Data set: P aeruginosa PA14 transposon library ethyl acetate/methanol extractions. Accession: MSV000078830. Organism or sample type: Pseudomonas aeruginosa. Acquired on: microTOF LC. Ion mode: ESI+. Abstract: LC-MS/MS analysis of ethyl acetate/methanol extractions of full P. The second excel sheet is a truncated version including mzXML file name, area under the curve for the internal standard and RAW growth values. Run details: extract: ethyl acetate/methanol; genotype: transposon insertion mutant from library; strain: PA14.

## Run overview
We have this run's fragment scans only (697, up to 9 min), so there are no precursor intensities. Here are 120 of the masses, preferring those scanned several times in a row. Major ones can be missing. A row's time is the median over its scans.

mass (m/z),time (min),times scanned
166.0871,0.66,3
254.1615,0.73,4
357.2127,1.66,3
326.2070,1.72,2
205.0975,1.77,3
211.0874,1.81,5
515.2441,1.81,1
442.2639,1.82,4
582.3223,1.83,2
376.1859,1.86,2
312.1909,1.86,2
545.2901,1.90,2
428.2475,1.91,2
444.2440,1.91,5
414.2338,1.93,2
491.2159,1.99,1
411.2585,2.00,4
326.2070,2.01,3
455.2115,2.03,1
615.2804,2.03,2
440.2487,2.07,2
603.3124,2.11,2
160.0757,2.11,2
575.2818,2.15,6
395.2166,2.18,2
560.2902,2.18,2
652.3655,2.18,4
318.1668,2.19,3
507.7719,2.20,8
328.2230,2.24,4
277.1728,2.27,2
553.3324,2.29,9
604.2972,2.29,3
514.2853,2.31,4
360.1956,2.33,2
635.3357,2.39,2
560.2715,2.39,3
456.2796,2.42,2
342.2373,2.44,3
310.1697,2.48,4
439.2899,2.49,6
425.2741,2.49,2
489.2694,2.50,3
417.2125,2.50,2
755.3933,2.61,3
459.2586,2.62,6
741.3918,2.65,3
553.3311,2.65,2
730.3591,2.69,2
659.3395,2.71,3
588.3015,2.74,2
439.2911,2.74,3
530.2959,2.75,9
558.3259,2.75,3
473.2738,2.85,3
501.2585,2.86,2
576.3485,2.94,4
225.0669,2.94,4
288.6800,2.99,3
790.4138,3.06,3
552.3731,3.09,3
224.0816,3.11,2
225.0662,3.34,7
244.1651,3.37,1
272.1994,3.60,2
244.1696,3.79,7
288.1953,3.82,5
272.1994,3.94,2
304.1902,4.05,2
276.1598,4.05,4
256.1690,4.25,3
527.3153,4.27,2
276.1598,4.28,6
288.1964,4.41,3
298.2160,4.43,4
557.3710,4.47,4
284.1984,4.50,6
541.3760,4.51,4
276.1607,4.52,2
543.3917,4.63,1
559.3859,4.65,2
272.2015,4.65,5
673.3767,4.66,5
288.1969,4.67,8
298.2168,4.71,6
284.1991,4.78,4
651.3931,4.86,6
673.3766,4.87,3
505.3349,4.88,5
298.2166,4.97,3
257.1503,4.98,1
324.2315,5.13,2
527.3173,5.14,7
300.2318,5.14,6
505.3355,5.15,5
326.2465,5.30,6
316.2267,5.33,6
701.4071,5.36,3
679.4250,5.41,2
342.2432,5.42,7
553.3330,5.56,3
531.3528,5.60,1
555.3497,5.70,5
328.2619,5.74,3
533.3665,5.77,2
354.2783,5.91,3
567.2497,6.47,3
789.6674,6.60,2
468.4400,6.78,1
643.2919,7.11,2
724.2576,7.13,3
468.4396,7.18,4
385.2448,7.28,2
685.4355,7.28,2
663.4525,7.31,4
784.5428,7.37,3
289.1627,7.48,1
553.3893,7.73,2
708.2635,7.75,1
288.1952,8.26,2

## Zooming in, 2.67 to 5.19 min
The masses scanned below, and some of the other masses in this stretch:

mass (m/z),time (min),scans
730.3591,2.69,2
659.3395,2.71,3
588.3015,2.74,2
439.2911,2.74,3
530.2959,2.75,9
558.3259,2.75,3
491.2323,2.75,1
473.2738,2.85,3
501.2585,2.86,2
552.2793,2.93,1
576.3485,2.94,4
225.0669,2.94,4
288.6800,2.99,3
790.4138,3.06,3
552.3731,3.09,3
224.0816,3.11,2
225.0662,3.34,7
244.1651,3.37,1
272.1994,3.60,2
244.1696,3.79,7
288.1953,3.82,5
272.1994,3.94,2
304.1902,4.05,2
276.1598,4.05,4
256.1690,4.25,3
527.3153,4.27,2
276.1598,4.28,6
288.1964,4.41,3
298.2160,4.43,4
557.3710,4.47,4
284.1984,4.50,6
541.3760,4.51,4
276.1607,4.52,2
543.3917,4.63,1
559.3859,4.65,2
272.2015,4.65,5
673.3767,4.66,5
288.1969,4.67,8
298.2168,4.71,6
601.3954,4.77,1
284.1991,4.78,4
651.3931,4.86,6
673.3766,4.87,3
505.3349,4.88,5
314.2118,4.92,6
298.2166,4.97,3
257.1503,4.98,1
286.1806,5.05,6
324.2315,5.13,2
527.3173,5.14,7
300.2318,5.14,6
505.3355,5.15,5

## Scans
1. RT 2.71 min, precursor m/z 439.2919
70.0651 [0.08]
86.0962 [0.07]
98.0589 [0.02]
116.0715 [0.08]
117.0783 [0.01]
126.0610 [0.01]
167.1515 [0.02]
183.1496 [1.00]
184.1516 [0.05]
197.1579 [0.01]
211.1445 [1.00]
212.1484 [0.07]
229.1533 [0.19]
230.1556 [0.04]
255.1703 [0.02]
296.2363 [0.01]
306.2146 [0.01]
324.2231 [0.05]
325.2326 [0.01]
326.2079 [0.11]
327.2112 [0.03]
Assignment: Ion C22H39N4O5+, likely [M+H]+ of C22H38N4O5; structure open. Estimated probability 0.97. Likely class: Polypeptides.
Assigned peaks:
  229.1533 = C11H21N2O3+
  211.1445 = C11H19N2O2+
  183.1496 = C10H19N2O+
  116.0715 = C5H10NO2+
  86.0962 = C5H12N+
  70.0651 = C4H8N+
Possible structures for C22H38N4O5 [M+H]+ (probability):
  CC(C)CC(N)C(=O)N1CCCC1C(=O)NC(CC(C)C)C(=O)N1CCCC1C(=O)O (in silico): 7%
  CCC(C)C(N)C(=O)N1CCCC1C(=O)NC(CC(C)C)C(=O)N1CCCC1C(=O)O (in silico): 4%
  CCC(C)C(NC(=O)C1CCCN1C(=O)C(N)CC(C)C)C(=O)N1CCCC1C(=O)O (in silico): 3%
  not listed: 86%

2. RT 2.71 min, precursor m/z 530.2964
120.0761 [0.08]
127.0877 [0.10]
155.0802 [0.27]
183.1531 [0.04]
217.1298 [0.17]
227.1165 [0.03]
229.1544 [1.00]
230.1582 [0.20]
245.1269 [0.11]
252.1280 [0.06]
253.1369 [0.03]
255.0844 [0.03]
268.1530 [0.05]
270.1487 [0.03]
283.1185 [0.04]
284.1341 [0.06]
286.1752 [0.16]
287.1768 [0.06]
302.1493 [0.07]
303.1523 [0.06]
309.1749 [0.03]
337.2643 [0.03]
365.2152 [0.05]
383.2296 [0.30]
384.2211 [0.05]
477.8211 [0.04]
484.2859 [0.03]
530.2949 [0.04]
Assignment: Ion C27H40N5O6+, likely [M+H]+ of C27H39N5O6; structure open. Estimated probability 0.95.
Assigned peaks:
  530.2949 = precursor
  303.1523 = C13H23N2O6+
  284.1341 = C11H18N5O4+
  252.1280 = C7H18N5O5+
  229.1544 = C11H21N2O3+
  217.1298 = C8H17N4O3+
  127.0877 = C6H11N2O+
  120.0761 = C3H10N3O2+
Possible structures for C27H39N5O6 [M+H]+ (probability):
  CCC(C)C(NC(=O)C1CCCN1C(=O)CNC(=O)C1CCCN1C(=O)C(N)Cc1ccccc1)C(=O)O: 38%
  CC(C)CC(NC(=O)C1CCCN1C(=O)CNC(=O)C1CCCN1C(=O)C(N)Cc1ccccc1)C(=O)O (in silico): 12%
  not listed: 50%

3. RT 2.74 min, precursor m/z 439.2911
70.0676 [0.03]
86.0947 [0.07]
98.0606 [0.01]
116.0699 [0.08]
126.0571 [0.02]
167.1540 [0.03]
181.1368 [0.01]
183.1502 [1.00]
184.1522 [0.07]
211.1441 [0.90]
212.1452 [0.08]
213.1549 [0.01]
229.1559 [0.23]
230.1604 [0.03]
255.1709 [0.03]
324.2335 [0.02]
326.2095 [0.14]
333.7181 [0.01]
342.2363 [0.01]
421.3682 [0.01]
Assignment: Ion C22H39N4O5+, likely [M+H]+ of C22H38N4O5; structure open. Estimated probability 0.97.
Assigned peaks:
  229.1559 = C11H21N2O3+
  211.1441 = C11H19N2O2+
  183.1502 = C10H19N2O+
  116.0699 = C5H10NO2+
  86.0947 = C5H12N+
Possible structures for C22H38N4O5 [M+H]+ (probability):
  CC(C)CC(N)C(=O)N1CCCC1C(=O)NC(CC(C)C)C(=O)N1CCCC1C(=O)O (in silico): 7%
  CCC(C)C(N)C(=O)N1CCCC1C(=O)NC(CC(C)C)C(=O)N1CCCC1C(=O)O (in silico): 4%
  CCC(C)C(NC(=O)C1CCCN1C(=O)C(N)CC(C)C)C(=O)N1CCCC1C(=O)O (in silico): 3%
  not listed: 86%

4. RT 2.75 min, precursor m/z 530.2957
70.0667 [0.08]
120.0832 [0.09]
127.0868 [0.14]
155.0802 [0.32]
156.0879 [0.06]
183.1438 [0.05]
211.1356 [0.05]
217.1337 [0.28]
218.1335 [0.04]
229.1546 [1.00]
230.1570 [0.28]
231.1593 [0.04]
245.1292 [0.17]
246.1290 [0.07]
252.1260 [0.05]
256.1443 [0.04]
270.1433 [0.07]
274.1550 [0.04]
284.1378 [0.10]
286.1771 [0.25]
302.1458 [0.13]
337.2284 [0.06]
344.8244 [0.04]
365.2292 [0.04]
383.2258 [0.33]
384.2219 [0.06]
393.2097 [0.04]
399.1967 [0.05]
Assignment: Ion C27H40N5O6+, likely [M+H]+ of C27H39N5O6; structure open. Estimated probability 0.97.
Assigned peaks:
  337.2284 = C22H29N2O+
  302.1458 = C11H20N5O5+
  274.1550 = C15H20N3O2+
  252.1260 = C14H14N5+
  246.1290 = C18H16N+
  245.1292 = C14H17N2O2+
  229.1546 = C11H21N2O3+
  217.1337 = C13H17N2O+
  156.0879 = C5H10N5O+
  127.0868 = C6H11N2O+
  70.0667 = C4H8N+

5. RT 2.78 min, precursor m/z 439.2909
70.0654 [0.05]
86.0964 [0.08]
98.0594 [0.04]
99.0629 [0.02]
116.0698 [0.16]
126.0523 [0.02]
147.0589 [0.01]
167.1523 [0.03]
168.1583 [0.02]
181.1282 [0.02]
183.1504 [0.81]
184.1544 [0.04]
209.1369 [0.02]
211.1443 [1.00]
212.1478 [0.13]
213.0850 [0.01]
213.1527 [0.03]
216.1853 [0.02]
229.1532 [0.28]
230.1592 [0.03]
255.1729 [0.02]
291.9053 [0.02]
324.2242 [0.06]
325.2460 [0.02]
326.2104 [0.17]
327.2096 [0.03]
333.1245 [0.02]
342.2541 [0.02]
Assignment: Ion C22H39N4O5+, likely [M+H]+ of C22H38N4O5; structure open. Estimated probability 0.96.
Assigned peaks:
  324.2242 = C17H30N3O3+
  229.1532 = C11H21N2O3+
  211.1443 = C11H19N2O2+
  183.1504 = C10H19N2O+
  116.0698 = C5H10NO2+
  86.0964 = C5H12N+
  70.0654 = C4H8N+
Possible structures for C22H38N4O5 [M+H]+ (probability):
  CC(C)CC(N)C(=O)N1CCCC1C(=O)NC(CC(C)C)C(=O)N1CCCC1C(=O)O (in silico): 7%
  CCC(C)C(N)C(=O)N1CCCC1C(=O)NC(CC(C)C)C(=O)N1CCCC1C(=O)O (in silico): 4%
  CCC(C)C(NC(=O)C1CCCN1C(=O)C(N)CC(C)C)C(=O)N1CCCC1C(=O)O (in silico): 3%
  not listed: 86%

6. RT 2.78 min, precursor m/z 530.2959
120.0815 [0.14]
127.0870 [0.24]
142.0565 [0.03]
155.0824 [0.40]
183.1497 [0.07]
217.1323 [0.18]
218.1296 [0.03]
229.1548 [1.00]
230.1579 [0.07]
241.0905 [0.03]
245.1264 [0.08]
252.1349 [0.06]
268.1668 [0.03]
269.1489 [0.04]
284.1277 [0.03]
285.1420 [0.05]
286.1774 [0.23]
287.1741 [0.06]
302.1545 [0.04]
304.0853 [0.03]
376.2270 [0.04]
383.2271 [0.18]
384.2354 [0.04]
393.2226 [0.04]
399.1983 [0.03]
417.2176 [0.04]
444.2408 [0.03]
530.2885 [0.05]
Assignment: Ion C27H40N5O6+, likely [M+H]+ of C27H39N5O6; structure open. Estimated probability 0.97. Likely class: Polypeptides.
Assigned peaks:
  393.2226 = C22H33O6+
  285.1420 = C13H21N2O5+
  269.1489 = C13H21N2O4+
  252.1349 = C12H18N3O3+
  229.1548 = C11H21N2O3+
  217.1323 = C13H17N2O+
  183.1497 = C10H19N2O+
  155.0824 = C7H11N2O2+
  127.0870 = C6H11N2O+
  120.0815 = C8H10N+

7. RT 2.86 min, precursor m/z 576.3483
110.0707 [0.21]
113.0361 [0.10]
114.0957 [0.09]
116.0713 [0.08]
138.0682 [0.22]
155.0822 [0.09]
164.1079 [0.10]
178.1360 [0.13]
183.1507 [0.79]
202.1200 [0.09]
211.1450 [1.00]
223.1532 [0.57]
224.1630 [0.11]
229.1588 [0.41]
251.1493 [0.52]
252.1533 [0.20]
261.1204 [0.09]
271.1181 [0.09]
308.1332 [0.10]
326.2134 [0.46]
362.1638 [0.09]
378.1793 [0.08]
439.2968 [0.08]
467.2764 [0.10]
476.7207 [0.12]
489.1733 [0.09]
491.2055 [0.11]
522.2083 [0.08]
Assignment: Ion C28H46N7O6+, likely [M+H]+ of C28H45N7O6; structure open. Estimated probability 0.93.
Assigned peaks:
  467.2764 = C25H35N6O3+
  378.1793 = C17H24N5O5+
  362.1638 = C19H24NO6+
  229.1588 = C16H21O+
  211.1450 = C11H19N2O2+
  183.1507 = C10H19N2O+
  164.1079 = C10H14NO+
  155.0822 = C7H11N2O2+
  116.0713 = C5H10NO2+
  113.0361 = C4H5N2O2+
  110.0707 = C5H8N3+
Possible structures for C28H45N7O6 [M+H]+ (probability):
  CC(C)CC(NC(=O)C1CCCN1C(=O)C(CC(C)C)NC(=O)C(N)Cc1cnc[nH]1)C(=O)N1CCCC1C(=O)O: 13%
  CCC(C)C(NC(=O)C1CCCN1C(=O)C(NC(=O)C(N)Cc1cnc[nH]1)C(C)CC)C(=O)N1CCCC1C(=O)O (in silico): 4%
  CCC(C)C(NC(=O)C(N)Cc1cnc[nH]1)C(=O)N1CCCC1C(=O)NC(CC(C)C)C(=O)N1CCCC1C(=O)O (in silico): 3%
  not listed: 80%

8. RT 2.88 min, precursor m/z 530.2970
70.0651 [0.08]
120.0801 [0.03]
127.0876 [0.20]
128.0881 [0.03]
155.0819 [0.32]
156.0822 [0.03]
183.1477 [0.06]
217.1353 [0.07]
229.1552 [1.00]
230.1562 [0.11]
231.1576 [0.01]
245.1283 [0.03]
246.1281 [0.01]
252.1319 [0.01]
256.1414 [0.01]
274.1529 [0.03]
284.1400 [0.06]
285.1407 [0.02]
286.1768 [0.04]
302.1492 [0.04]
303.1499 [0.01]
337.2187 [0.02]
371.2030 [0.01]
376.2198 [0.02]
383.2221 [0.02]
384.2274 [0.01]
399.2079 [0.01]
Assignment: Ion C27H40N5O6+, likely [M+H]+ of C27H39N5O6; structure open. Estimated probability 0.99.
Assigned peaks:
  229.1552 = C11H21N2O3+
  217.1353 = C13H17N2O+
  155.0819 = C7H11N2O2+
  127.0876 = C6H11N2O+
  70.0651 = C4H8N+
Possible structures for C27H39N5O6 [M+H]+ (probability):
  CCC(C)C(NC(=O)C1CCCN1C(=O)C(Cc1ccccc1)NC(=O)C1CCCN1C(=O)CN)C(=O)O: 49%
  CC(C)CC(NC(=O)C1CCCN1C(=O)C(Cc1ccccc1)NC(=O)C1CCCN1C(=O)CN)C(=O)O: 21%
  not listed: 30%

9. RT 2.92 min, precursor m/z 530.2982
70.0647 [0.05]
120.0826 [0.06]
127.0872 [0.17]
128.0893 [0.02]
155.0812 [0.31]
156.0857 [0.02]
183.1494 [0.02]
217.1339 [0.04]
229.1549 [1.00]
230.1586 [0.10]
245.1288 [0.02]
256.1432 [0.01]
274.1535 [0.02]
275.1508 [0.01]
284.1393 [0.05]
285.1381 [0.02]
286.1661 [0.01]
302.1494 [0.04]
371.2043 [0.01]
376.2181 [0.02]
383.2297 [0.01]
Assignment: Ion C27H40N5O6+, likely [M+H]+ of C27H39N5O6; structure open. Estimated probability 0.99. Likely class: Polypeptides.
Assigned peaks:
  284.1393 = C16H18N3O2+
  229.1549 = C11H21N2O3+
  155.0812 = C7H11N2O2+
  127.0872 = C6H11N2O+
  120.0826 = C8H10N+
  70.0647 = C4H8N+
Possible structures for C27H39N5O6 [M+H]+ (probability):
  CCC(C)C(NC(=O)C1CCCN1C(=O)C(Cc1ccccc1)NC(=O)C1CCCN1C(=O)CN)C(=O)O: 49%
  CC(C)CC(NC(=O)C1CCCN1C(=O)C(Cc1ccccc1)NC(=O)C1CCCN1C(=O)CN)C(=O)O: 21%
  not listed: 30%

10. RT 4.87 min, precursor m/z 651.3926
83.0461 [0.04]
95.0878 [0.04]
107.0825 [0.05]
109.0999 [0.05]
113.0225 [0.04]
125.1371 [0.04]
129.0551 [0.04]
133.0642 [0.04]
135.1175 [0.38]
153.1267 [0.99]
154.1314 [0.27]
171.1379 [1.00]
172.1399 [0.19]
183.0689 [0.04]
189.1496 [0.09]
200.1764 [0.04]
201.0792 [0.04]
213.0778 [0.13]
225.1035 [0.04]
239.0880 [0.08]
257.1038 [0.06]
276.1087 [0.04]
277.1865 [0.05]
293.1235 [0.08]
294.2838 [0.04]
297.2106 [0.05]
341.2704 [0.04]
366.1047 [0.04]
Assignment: Tentatively Rha-Rha-C10-C10, CCCCCCCC(CC(=O)O)OC(=O)CC(CCCCCCC)OC1OC(C)C(O)C(O)C1OC1OC(C)C(O)C(O)C1O or a related isomer (C32H58O13, [M+H]+). Estimated probability 0.60.
Assigned peaks:
  341.2704 = C20H37O4+
  293.1235 = C12H21O8+
  257.1038 = C12H17O6+
  239.0880 = C19H11+
  213.0778 = C10H13O5+
  189.1496 = C10H21O3+
  171.1379 = C10H19O2+
  153.1267 = C10H17O+
  135.1175 = C10H15+
  113.0225 = C5H5O3+
  109.0999 = C8H13+

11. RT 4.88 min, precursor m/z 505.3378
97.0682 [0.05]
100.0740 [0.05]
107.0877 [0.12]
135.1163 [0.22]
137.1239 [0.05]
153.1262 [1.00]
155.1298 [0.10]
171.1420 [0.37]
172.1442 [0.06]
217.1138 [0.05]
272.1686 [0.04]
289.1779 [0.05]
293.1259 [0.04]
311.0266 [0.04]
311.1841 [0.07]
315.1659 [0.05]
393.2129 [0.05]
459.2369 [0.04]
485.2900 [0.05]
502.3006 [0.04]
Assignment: Tentatively Rha-C10-C10, CCCCCCCC(CC(=O)O)OC(=O)CC(CCCCCCC)OC1OC(C)C(O)C(O)C1O or a related isomer (C26H48O9, [M+H]+). This scan alone may not settle the call. Estimated probability 0.64.
Assigned peaks:
  393.2129 = C18H33O9+
  315.1659 = C12H27O9+
  293.1259 = C12H21O8+
  153.1262 = C10H17O+
  135.1163 = C10H15+
Possible structures for C26H48O9 [M+H]+ (probability):
  Rha-C10-C10, CCCCCCCC(CC(=O)O)OC(=O)CC(CCCCCCC)OC1OC(C)C(O)C(O)C1O: 42%
  not listed: 58%

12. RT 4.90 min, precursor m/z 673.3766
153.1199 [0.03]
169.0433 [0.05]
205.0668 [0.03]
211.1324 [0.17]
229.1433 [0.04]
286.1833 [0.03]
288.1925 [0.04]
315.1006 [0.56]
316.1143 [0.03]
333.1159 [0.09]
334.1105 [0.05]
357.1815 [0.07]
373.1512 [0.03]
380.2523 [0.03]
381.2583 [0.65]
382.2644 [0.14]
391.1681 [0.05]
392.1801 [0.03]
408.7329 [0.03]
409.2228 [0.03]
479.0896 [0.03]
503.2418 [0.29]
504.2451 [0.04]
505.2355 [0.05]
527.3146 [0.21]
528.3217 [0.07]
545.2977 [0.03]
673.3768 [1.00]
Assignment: Elutes with scan 10, and the two masses fit one molecule, C32H58O13, as [M+H]+ there and [M+Na]+ here. Tentatively Rha-Rha-C10-C10, CCCCCCCC(CC(=O)O)OC(=O)CC(CCCCCCC)OC1OC(C)C(O)C(O)C1OC1OC(C)C(O)C(O)C1O or a related isomer (C32H58O13, [M+Na]+). Estimated probability 0.64. Likely class: Fatty Acyls.
Assigned peaks:
  673.3768 = precursor
  527.3146 = C26H48NaO9+
  503.2418 = C22H40NaO11+
  409.2228 = C20H34NaO7+
  381.2583 = C20H38NaO5+

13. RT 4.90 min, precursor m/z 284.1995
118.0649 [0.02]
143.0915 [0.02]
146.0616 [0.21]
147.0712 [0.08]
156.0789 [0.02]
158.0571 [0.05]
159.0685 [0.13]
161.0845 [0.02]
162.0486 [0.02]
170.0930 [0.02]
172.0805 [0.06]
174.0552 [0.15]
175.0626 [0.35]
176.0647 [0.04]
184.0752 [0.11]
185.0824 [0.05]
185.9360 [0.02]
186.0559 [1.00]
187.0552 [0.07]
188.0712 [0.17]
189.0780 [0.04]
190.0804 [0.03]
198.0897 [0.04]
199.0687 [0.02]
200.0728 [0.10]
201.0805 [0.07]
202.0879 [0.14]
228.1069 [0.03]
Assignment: Probably not a sample metabolite as such: calcium adduct ion, CaC13H30N3O+. Estimated probability 0.91.

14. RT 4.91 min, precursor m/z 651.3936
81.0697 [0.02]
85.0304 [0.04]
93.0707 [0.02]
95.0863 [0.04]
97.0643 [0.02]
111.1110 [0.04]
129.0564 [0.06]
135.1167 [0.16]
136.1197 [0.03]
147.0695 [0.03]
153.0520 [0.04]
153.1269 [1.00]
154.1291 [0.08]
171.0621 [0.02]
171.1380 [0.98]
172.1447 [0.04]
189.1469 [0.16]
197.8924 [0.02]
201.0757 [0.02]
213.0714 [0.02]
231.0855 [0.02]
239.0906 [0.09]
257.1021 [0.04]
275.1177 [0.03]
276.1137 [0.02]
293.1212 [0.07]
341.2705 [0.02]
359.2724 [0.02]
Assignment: Tentatively Rha-Rha-C10-C10, CCCCCCCC(CC(=O)O)OC(=O)CC(CCCCCCC)OC1OC(C)C(O)C(O)C1OC1OC(C)C(O)C(O)C1O or a related isomer (C32H58O13, [M+H]+). Estimated probability 0.62.
Assigned peaks:
  293.1212 = C12H21O8+
  239.0906 = C12H15O5+
  189.1469 = C10H21O3+
  171.1380 = C10H19O2+
  153.1269 = C10H17O+
  135.1167 = C10H15+
  129.0564 = C6H9O3+

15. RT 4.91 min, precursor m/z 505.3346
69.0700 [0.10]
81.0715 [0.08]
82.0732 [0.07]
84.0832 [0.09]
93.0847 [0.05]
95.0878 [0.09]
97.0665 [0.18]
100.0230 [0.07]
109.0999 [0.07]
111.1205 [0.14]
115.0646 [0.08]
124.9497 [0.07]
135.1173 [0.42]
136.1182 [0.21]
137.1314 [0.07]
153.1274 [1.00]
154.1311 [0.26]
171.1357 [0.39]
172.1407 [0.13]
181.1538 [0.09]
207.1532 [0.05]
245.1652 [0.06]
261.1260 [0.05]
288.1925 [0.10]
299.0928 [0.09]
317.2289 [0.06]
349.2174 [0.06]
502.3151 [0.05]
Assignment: Likely Rha-C10-C10, CCCCCCCC(CC(=O)O)OC(=O)CC(CCCCCCC)OC1OC(C)C(O)C(O)C1O or a close isomer (C26H48O9, [M+H]+). Estimated probability 0.75. Likely class: Fatty Acyls.
Assigned peaks:
  317.2289 = C17H33O5+
  261.1260 = C19H17O+
  153.1274 = C10H17O+
  137.1314 = C10H17+
  135.1173 = C10H15+
  109.0999 = C8H13+
  97.0665 = C6H9O+
  81.0715 = C6H9+
  69.0700 = C5H9+

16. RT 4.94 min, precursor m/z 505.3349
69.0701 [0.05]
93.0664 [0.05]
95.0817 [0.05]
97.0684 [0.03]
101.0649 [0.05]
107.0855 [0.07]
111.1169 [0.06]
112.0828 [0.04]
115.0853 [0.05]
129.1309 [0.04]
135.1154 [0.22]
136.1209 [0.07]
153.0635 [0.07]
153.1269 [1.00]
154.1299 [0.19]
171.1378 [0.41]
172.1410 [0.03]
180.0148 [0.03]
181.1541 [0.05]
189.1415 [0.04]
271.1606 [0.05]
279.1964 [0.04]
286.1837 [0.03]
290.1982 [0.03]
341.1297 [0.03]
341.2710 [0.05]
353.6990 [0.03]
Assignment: Likely Rha-C10-C10, CCCCCCCC(CC(=O)O)OC(=O)CC(CCCCCCC)OC1OC(C)C(O)C(O)C1O or a close isomer (C26H48O9, [M+H]+). Estimated probability 0.78.
Assigned peaks:
  341.2710 = C20H37O4+
  171.1378 = C10H19O2+
  153.1269 = C10H17O+
  135.1154 = C10H15+
  111.1169 = C8H15+
  107.0855 = C8H11+
  69.0701 = C5H9+

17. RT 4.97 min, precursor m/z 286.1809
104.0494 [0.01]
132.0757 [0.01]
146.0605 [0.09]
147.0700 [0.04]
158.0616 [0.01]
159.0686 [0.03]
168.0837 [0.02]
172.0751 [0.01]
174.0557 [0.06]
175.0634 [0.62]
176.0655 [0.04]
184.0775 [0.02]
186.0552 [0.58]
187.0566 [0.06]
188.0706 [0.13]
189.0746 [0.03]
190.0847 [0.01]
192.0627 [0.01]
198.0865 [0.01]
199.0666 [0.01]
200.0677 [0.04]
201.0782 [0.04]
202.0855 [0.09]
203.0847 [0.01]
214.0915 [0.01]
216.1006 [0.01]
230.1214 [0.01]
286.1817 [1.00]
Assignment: Probably not a sample metabolite as such: calcium adduct ion, CaC15H29NNa+. Estimated probability 0.79.

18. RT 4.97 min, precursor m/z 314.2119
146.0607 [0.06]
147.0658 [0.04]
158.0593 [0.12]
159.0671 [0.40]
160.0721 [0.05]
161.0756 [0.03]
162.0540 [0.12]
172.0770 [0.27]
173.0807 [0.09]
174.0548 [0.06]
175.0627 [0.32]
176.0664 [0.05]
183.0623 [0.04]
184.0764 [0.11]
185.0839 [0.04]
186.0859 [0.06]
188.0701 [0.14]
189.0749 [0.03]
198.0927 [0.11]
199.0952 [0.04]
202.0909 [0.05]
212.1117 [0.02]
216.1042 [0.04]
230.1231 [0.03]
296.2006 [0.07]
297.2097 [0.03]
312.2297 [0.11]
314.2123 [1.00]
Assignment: Ion C20H28NO2+, likely [M+H]+ of C20H27NO2; structure open. Estimated probability 0.75.
Assigned peaks:
  314.2123 = precursor
  296.2006 = C20H26NO+
  216.1042 = C13H14NO2+
  198.0927 = C13H12NO+
  188.0701 = C11H10NO2+
  184.0764 = C12H10NO+
  174.0548 = C10H8NO2+
  172.0770 = C11H10NO+
  162.0540 = C9H8NO2+
  158.0593 = C10H8NO+
  146.0607 = C9H8NO+

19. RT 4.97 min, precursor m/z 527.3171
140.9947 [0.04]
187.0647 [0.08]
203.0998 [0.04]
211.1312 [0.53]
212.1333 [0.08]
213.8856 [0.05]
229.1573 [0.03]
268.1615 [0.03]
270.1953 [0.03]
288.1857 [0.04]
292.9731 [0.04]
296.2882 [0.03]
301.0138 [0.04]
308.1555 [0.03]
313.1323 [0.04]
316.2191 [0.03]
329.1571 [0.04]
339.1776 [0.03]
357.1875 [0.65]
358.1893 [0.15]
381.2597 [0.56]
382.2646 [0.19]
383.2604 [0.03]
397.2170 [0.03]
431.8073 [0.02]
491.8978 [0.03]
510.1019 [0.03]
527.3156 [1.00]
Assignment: Likely Rha-C10-C10, CCCCCCCC(CC(=O)O)OC(=O)CC(CCCCCCC)OC1OC(C)C(O)C(O)C1O or a close isomer (C26H48O9, [M+Na]+). Estimated probability 0.78. Likely class: Fatty Acyls.
Assigned peaks:
  527.3156 = precursor
  397.2170 = C19H34NaO7+
  381.2597 = C20H38NaO5+
  339.1776 = C16H28NaO6+

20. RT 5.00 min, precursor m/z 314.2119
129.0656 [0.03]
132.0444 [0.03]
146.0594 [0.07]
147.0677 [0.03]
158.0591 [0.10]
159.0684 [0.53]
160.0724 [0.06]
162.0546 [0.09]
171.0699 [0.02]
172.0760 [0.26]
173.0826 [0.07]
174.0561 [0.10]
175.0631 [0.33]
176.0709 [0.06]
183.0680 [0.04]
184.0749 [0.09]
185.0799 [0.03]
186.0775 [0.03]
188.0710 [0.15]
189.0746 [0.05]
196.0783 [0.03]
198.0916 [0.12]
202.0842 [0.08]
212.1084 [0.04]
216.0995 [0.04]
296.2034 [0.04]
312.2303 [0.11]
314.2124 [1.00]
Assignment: Ion C20H28NO2+, likely [M+H]+ of C20H27NO2; structure open. Estimated probability 0.90.
Assigned peaks:
  314.2124 = precursor
  296.2034 = C20H26NO+
  216.0995 = C13H14NO2+
  212.1084 = C14H14NO+
  202.0842 = C12H12NO2+
  198.0916 = C13H12NO+
  188.0710 = C11H10NO2+
  184.0749 = C12H10NO+
  176.0709 = C10H10NO2+
  174.0561 = C10H8NO2+
  172.0760 = C11H10NO+
  162.0546 = C9H8NO2+
  158.0591 = C10H8NO+
  146.0594 = C9H8NO+
  132.0444 = C8H6NO+

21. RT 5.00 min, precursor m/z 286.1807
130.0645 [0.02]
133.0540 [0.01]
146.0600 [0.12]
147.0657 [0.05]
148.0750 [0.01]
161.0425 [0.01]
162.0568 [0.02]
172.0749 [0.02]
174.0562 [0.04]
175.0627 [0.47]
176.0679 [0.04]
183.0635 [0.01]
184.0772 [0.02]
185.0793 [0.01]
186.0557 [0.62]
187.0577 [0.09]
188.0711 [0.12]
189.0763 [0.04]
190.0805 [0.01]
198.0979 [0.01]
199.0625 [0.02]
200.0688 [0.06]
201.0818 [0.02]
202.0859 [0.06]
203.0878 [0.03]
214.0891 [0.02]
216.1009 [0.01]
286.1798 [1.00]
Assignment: Probably not a sample metabolite as such: calcium adduct ion, CaC15H29NNa+. Estimated probability 0.79.

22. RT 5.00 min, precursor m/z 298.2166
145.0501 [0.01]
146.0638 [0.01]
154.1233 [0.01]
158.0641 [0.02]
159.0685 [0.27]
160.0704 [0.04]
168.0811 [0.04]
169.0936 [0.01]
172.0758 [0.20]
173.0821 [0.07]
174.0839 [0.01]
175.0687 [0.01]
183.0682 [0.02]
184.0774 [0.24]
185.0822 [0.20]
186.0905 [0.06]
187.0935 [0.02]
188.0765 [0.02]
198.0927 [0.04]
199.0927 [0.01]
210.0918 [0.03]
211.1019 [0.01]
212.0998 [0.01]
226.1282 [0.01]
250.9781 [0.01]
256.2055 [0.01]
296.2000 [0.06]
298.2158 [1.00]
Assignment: Tentatively CCCCCCCCC=CCc1cc(=O)c2ccccc2[nH]1 or a related isomer (C20H27NO, [M+H]+). Estimated probability 0.50.
Assigned peaks:
  298.2158 = precursor
  198.0927 = C13H12NO+
  186.0905 = C12H12NO+
  184.0774 = C12H10NO+
  172.0758 = C11H10NO+
  168.0811 = C12H10N+

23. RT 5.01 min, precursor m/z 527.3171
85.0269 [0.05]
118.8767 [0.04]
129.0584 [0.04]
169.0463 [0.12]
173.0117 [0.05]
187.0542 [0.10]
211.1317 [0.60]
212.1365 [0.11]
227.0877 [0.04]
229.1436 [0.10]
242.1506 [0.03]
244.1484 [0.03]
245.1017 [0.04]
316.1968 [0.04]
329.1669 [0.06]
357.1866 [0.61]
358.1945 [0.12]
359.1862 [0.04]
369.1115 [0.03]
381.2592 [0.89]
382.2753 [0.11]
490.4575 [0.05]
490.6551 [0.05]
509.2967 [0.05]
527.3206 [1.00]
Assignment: Likely Rha-C10-C10, CCCCCCCC(CC(=O)O)OC(=O)CC(CCCCCCC)OC1OC(C)C(O)C(O)C1O or a close isomer (C26H48O9, [M+Na]+). Estimated probability 0.78. Likely class: Fatty Acyls.
Assigned peaks:
  527.3206 = precursor
  381.2592 = C20H38NaO5+
  169.0463 = C6H10NaO4+

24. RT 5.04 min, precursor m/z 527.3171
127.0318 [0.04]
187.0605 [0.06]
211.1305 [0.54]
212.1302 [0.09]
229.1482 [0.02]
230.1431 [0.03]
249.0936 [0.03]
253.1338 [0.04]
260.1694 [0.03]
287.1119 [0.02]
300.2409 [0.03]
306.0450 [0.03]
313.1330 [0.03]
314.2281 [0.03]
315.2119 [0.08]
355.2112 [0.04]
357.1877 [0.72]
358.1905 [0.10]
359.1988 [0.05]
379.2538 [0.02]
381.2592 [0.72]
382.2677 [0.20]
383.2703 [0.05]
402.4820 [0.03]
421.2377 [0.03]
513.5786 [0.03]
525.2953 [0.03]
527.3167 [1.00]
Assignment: Likely Rha-C10-C10, CCCCCCCC(CC(=O)O)OC(=O)CC(CCCCCCC)OC1OC(C)C(O)C(O)C1O or a close isomer (C26H48O9, [M+Na]+). Estimated probability 0.79.
Assigned peaks:
  527.3167 = precursor
  421.2377 = C18H38NaO9+
  381.2592 = C20H38NaO5+
  315.2119 = C15H32NaO5+
  187.0605 = C8H11O5+

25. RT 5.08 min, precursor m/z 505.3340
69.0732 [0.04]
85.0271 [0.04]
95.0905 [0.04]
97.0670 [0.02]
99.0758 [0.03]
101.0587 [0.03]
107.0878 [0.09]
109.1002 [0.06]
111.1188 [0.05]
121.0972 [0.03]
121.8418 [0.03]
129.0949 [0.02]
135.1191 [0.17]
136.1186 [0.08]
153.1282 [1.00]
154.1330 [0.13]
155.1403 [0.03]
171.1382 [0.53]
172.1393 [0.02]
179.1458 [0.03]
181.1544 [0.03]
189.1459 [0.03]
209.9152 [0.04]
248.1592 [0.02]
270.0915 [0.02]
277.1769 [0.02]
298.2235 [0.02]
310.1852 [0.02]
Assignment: Comes out with scan 19, and the two masses fit one molecule, C26H48O9, as [M+Na]+ there and [M+H]+ here. Likely Rha-C10-C10, CCCCCCCC(CC(=O)O)OC(=O)CC(CCCCCCC)OC1OC(C)C(O)C(O)C1O or a close isomer (C26H48O9, [M+H]+). Estimated probability 0.81. Likely class: Fatty Acyls.
Assigned peaks:
  171.1382 = C10H19O2+
  153.1282 = C10H17O+
  109.1002 = C8H13+
Possible structures for C26H48O9 [M+H]+ (probability):
  Rha-C10-C10, CCCCCCCC(CC(=O)O)OC(=O)CC(CCCCCCC)OC1OC(C)C(O)C(O)C1O: 16%
  not listed: 84%

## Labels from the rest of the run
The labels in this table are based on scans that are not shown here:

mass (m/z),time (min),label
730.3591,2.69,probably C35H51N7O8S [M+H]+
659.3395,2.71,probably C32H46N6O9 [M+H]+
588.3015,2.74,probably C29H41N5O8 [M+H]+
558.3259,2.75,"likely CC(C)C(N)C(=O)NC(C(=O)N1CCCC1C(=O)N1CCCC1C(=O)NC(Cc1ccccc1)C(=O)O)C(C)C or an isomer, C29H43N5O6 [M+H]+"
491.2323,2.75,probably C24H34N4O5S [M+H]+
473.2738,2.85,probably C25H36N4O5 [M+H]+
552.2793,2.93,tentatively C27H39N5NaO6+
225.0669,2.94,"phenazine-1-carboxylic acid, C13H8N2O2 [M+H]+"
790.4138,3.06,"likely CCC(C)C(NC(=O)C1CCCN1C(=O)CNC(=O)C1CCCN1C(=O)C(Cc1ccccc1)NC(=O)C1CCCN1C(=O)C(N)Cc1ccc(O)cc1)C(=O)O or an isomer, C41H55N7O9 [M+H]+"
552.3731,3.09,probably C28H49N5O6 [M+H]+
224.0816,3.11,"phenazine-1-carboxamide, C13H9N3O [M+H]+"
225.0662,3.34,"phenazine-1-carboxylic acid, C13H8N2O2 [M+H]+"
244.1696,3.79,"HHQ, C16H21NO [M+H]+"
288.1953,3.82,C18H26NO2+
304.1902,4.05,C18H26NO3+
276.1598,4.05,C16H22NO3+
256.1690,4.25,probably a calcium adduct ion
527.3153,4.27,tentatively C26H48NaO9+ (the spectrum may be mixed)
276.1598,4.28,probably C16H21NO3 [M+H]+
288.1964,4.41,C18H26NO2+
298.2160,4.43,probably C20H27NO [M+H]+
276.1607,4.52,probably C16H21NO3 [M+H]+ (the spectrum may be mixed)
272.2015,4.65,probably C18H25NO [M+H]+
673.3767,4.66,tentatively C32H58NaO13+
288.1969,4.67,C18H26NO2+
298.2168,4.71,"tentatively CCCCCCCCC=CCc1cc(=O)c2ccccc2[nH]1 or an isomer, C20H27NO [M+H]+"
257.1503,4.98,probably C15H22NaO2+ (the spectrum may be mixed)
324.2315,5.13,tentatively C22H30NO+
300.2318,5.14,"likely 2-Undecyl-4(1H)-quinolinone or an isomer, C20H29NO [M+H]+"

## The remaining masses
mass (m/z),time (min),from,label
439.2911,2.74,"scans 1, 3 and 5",probably C22H38N4O5 [M+H]+
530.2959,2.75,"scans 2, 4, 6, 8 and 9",probably C27H39N5O6 [M+H]+
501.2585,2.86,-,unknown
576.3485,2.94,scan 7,probably C28H45N7O6 [M+H]+
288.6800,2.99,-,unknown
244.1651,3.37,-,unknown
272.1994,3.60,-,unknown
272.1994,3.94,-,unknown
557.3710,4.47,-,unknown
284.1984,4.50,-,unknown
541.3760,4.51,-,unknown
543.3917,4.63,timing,probably [2M+H]+ of the molecule that gives 272.2015 (C18H25NO)
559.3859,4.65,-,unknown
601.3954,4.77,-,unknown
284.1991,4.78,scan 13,probably a calcium adduct ion
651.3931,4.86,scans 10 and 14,"tentatively Rha-Rha-C10-C10 or an isomer, C32H58O13 [M+H]+"
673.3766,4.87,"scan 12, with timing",probably [M+Na]+ of the molecule that gives 651.3931 (tentatively Rha-Rha-C10-C10 or an isomer)
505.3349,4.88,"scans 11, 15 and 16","likely Rha-C10-C10 or an isomer, C26H48O9 [M+H]+"
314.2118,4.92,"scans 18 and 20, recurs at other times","probably C20H27NO2 [M+H]+ (perhaps background, or a peak's tail)"
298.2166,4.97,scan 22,"tentatively CCCCCCCCC=CCc1cc(=O)c2ccccc2[nH]1 or an isomer, C20H27NO [M+H]+"
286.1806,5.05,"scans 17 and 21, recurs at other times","probably a calcium adduct ion (perhaps background, or a peak's tail)"
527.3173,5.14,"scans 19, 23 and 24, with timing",probably [M+Na]+ of the molecule that gives 505.3355 (likely Rha-C10-C10 or an isomer)
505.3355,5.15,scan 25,"likely Rha-C10-C10 or an isomer, C26H48O9 [M+H]+"

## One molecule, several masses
- At 4.65 min, 2 masses probably come from one molecule, C18H25NO: 272.2015 [M+H]+ and 543.3917 [2M+H]+.
- At 4.86 min, 2 masses probably come from one molecule, tentatively Rha-Rha-C10-C10 or an isomer (C32H58O13): 651.3931 [M+H]+ and 673.3766 [M+Na]+.
- At 5.15 min, 2 masses probably come from one molecule, likely Rha-C10-C10 or an isomer (C26H48O9): 505.3355 [M+H]+ and 527.3173 [M+Na]+.